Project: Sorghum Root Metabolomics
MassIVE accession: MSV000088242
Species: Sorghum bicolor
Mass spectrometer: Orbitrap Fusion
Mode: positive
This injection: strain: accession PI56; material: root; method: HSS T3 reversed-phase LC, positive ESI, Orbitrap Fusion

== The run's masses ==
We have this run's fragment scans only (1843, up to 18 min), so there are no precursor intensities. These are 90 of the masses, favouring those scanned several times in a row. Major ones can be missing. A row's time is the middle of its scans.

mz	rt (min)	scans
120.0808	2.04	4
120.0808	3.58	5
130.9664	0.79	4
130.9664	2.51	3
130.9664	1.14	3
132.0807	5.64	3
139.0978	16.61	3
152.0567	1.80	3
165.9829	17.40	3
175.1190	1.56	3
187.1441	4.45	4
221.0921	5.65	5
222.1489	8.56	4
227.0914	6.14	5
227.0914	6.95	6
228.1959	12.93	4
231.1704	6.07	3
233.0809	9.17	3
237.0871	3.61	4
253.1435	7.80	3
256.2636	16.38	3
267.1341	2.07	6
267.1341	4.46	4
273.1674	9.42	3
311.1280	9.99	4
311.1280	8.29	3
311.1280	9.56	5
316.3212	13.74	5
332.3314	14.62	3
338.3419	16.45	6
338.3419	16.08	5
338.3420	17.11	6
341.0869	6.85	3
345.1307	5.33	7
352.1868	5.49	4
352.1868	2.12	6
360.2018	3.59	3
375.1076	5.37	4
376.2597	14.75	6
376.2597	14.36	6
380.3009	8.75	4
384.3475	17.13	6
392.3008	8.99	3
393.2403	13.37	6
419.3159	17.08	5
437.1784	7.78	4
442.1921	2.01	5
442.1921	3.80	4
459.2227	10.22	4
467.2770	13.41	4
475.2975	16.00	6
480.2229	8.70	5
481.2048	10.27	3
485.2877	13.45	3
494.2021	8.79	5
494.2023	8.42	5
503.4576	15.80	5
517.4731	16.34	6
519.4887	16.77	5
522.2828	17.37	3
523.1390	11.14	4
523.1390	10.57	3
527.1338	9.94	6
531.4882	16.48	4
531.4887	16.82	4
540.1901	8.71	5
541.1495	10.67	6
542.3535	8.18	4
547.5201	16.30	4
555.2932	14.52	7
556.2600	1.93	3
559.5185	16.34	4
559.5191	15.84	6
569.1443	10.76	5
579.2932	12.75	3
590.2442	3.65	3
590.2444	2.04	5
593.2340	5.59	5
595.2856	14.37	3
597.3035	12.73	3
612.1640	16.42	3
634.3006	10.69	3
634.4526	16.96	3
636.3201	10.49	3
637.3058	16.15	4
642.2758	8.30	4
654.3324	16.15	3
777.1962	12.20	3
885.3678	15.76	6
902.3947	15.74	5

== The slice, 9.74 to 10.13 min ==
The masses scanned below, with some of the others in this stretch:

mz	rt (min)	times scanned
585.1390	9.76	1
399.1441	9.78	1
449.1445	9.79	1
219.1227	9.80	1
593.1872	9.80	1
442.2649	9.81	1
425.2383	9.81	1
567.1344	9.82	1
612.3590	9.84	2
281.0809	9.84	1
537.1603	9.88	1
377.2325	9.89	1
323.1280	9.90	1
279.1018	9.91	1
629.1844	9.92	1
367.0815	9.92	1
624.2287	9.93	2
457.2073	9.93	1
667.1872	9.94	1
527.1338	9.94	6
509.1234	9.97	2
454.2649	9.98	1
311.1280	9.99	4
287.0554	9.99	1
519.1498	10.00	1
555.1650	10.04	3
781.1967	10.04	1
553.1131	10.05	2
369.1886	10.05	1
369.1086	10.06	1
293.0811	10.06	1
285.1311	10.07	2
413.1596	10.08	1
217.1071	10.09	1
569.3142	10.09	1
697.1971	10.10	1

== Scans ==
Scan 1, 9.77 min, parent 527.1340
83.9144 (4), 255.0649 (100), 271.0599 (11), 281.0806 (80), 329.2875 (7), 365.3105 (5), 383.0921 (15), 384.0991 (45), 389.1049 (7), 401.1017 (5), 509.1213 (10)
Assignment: C30H23O9+; most likely C30H22O9 as [M+H]+. No structure assigned. (p = 0.73)

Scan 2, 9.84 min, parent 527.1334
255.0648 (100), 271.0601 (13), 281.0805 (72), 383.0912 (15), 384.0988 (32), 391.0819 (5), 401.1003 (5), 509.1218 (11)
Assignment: Assigned product ions: 281.0805 C17H13O4+, 271.0601 C15H11O5+, 255.0648 C15H11O4+. C30H23O9+; most likely C30H22O9 as [M+H]+. No structure assigned. (p = 0.73)

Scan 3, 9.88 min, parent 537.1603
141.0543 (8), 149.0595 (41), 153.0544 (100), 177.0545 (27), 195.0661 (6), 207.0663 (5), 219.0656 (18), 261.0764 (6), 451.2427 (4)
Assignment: Peaks explained: 177.0545 C10H9O3+, 153.0544 C8H9O3+, 149.0595 C9H9O2+, 141.0543 C7H9O3+. C25H29O13+; most likely C25H28O13 as [M+H]+. No structure assigned. (p = 0.93)

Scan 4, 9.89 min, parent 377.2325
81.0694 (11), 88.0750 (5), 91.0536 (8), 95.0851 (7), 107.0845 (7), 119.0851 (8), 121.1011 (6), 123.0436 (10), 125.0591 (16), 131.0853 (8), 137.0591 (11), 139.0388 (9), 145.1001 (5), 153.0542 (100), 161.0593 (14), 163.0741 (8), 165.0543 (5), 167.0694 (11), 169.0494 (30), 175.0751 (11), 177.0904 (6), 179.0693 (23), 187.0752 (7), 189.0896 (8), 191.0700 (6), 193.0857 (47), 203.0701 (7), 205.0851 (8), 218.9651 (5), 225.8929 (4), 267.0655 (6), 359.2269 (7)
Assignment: Fragment formulas: 193.0857 C11H13O3+, 179.0693 C10H11O3+, 169.0494 C8H9O4+, 153.0542 C8H9O3+. C22H33O5+; most likely C22H32O5 as [M+H]+. No structure assigned. (p = 0.78)

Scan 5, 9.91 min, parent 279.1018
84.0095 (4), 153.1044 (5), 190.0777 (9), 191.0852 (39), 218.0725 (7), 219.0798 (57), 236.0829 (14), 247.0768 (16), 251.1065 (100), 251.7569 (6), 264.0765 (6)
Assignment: Composition C18H15O3+; not identified further. (p = 1.00)

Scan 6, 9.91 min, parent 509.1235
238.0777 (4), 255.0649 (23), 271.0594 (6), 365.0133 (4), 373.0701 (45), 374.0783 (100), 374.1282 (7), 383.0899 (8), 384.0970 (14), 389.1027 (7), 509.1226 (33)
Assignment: Comes out with scan 1, and the two masses fit one molecule, C30H22O9, as [M+H]+ there and [M+H-H2O]+ here. The ion is then C30H21O8+.

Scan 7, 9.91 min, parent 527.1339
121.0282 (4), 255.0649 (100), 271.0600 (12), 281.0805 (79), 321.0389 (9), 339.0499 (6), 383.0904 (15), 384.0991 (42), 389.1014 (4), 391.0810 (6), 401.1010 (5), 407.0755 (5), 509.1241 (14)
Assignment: C30H23O9+; most likely C30H22O9 as [M+H]+. No structure assigned. (p = 0.73)

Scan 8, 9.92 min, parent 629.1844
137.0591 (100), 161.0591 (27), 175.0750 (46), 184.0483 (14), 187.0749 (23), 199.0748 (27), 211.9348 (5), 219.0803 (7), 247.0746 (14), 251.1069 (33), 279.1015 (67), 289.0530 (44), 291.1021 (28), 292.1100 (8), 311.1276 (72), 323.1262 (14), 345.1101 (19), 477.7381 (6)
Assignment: C29H34NaO14+; most likely C29H34O14 as [M+Na]+. No structure assigned. (p = 0.89). Class: 2-arylbenzofuran flavonoids.
Structure candidates for C29H34O14 [M+Na]+, most likely first:
COc1cc(C2Oc3c(OC)cc(C=CCOC4OC(COC(=O)CC(=O)O)C(O)C(O)C4O)cc3C2CO)ccc1O (in silico) 0.14
not listed 0.86

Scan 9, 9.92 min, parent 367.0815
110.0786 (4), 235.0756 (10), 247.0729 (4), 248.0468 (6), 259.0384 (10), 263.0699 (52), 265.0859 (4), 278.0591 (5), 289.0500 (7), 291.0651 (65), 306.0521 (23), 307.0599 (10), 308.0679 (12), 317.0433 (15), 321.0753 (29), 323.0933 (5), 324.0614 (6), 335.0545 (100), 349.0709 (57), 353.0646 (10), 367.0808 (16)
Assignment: C20H15O7+; most likely C20H14O7 as [M+H]+. No structure assigned. (p = 0.90)

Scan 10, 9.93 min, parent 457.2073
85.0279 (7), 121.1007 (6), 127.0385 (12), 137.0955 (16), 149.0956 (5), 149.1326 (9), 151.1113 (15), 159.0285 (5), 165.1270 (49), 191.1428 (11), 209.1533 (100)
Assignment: Composition C22H33O10+; not identified further. (p = 0.99) Class: Fatty Acyls.

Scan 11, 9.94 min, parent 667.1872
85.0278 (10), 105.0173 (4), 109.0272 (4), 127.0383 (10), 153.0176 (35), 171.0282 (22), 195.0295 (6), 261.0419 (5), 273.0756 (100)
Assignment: [M+H]+ of C30H34O17; a weak lead is 6''-O-Malonylnaringin, CC1OC(OC2C(Oc3cc(O)c4c(c3)OC(c3ccc(O)cc3)CC4=O)OC(COC(=O)CC(=O)O)C(O)C2O)C(O)C(O)C1O or something close to it. (p = 0.54) Class: Flavonoids.

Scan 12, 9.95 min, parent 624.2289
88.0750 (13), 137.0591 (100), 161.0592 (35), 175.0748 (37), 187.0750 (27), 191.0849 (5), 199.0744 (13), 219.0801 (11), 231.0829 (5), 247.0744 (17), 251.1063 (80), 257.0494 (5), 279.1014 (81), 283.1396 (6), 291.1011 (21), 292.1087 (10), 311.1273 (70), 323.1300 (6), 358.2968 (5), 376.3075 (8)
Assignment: Comes out with scan 8, and together they fit one molecule, C29H34O14, as [M+Na]+ there and [M+NH4]+ here. The ion is then C29H38NO14+.
Structure candidates for C29H34O14 [M+NH4]+, most likely first:
COc1cc(C2Oc3c(OC)cc(C=CCOC4OC(COC(=O)CC(=O)O)C(O)C(O)C4O)cc3C2CO)ccc1O (in silico) 0.10
not listed 0.90

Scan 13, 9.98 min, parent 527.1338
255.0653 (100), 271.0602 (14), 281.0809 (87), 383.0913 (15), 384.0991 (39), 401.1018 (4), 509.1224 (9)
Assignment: C30H23O9+; most likely C30H22O9 as [M+H]+. No structure assigned.

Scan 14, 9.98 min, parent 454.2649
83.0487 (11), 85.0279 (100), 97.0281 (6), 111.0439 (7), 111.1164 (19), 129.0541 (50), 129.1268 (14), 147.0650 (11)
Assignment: C20H40NO10+; most likely C20H36O10 as [M+NH4]+. No structure assigned. (p = 0.99). Class: Fatty Acyls.
Structure candidates for C20H36O10 [M+NH4]+, most likely first:
C=CC(CCCCC)OC1OC(COC2OC(C)C(O)C(O)C2O)C(O)C(O)C1O 0.19
not listed 0.81

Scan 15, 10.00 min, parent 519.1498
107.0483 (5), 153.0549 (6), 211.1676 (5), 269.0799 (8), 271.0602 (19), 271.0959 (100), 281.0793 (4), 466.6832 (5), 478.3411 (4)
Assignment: Fragment formulas: 281.0793 C17H13O4+, 271.0959 C16H15O4+, 269.0799 C16H13O4+, 153.0549 C8H9O3+, 107.0483 C7H7O+. Composition C25H27O12+; not identified further. (p = 0.97).
Structure candidates for C25H26O12 [M+H]+, most likely first:
6'-Malonyl-3-Glu Medicarpin (NMR), COc1ccc2c(c1)OC1c3ccc(OC4OC(COC(=O)CC(=O)O)C(O)C(O)C4O)cc3OCC21 0.16
not listed 0.84

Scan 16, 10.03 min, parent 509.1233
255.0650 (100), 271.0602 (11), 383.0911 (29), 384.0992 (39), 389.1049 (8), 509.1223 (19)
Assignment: This mass peaks at the same time as that of scan 1, and the two masses fit one molecule, C30H22O9, as [M+H]+ there and [M+H-H2O]+ here. So this ion is probably C30H21O8+.

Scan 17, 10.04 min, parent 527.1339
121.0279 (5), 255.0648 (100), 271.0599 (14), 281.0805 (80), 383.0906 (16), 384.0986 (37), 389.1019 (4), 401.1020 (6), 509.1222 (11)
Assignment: C30H23O9+; most likely C30H22O9 as [M+H]+. No structure assigned. (p = 0.73)

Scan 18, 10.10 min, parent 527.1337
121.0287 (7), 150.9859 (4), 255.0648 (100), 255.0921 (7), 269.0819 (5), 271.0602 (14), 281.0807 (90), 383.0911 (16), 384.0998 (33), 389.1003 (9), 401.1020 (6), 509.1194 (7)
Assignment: C30H23O9+; most likely C30H22O9 as [M+H]+. No structure assigned. (p = 0.73)

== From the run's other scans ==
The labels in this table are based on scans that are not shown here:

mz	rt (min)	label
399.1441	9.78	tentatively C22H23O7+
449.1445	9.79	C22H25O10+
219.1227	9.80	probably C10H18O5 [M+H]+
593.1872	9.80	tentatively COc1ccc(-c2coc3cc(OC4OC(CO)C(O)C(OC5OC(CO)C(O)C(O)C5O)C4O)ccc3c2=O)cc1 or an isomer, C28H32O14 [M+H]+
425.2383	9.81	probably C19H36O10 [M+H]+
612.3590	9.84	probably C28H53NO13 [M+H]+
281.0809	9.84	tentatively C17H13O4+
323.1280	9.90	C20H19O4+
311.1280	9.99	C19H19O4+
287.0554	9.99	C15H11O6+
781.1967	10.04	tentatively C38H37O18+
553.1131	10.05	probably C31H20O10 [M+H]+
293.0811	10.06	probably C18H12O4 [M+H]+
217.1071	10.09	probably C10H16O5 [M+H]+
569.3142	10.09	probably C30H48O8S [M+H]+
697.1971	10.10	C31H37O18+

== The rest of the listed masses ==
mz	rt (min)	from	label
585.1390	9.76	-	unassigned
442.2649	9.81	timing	probably [M+NH4]+ of the molecule that gives 425.2383 (C19H36O10)
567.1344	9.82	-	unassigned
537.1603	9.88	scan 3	probably C25H28O13 [M+H]+
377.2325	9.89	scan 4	probably C22H32O5 [M+H]+
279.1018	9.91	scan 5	C18H15O3+
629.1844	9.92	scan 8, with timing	probably [M+Na]+ of the molecule that gives 624.2287 (C29H34O14)
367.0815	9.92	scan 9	probably C20H14O7 [M+H]+
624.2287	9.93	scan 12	probably C29H34O14 [M+NH4]+
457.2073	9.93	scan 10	C22H33O10+
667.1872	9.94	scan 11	tentatively 6''-O-Malonylnaringin or an isomer, C30H34O17 [M+H]+
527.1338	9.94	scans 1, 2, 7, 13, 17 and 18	probably C30H22O9 [M+H]+
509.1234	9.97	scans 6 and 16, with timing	probably [M+H-H2O]+ of the molecule that gives 527.1338 (C30H22O9)
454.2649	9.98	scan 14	probably C20H36O10 [M+NH4]+
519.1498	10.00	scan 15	C25H27O12+
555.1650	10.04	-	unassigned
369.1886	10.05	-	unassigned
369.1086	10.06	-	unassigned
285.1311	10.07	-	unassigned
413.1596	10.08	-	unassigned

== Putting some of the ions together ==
- At 9.81 min, 2 masses probably come from one molecule, C19H36O10: 425.2383 [M+H]+ and 442.2649 [M+NH4]+.
- At 9.93 min, 2 masses probably come from one molecule, C29H34O14: 624.2287 [M+NH4]+ and 629.1844 [M+Na]+.
- At 9.94 min, 2 masses probably come from one molecule, C30H22O9: 527.1338 [M+H]+ and 509.1234 [M+H-H2O]+.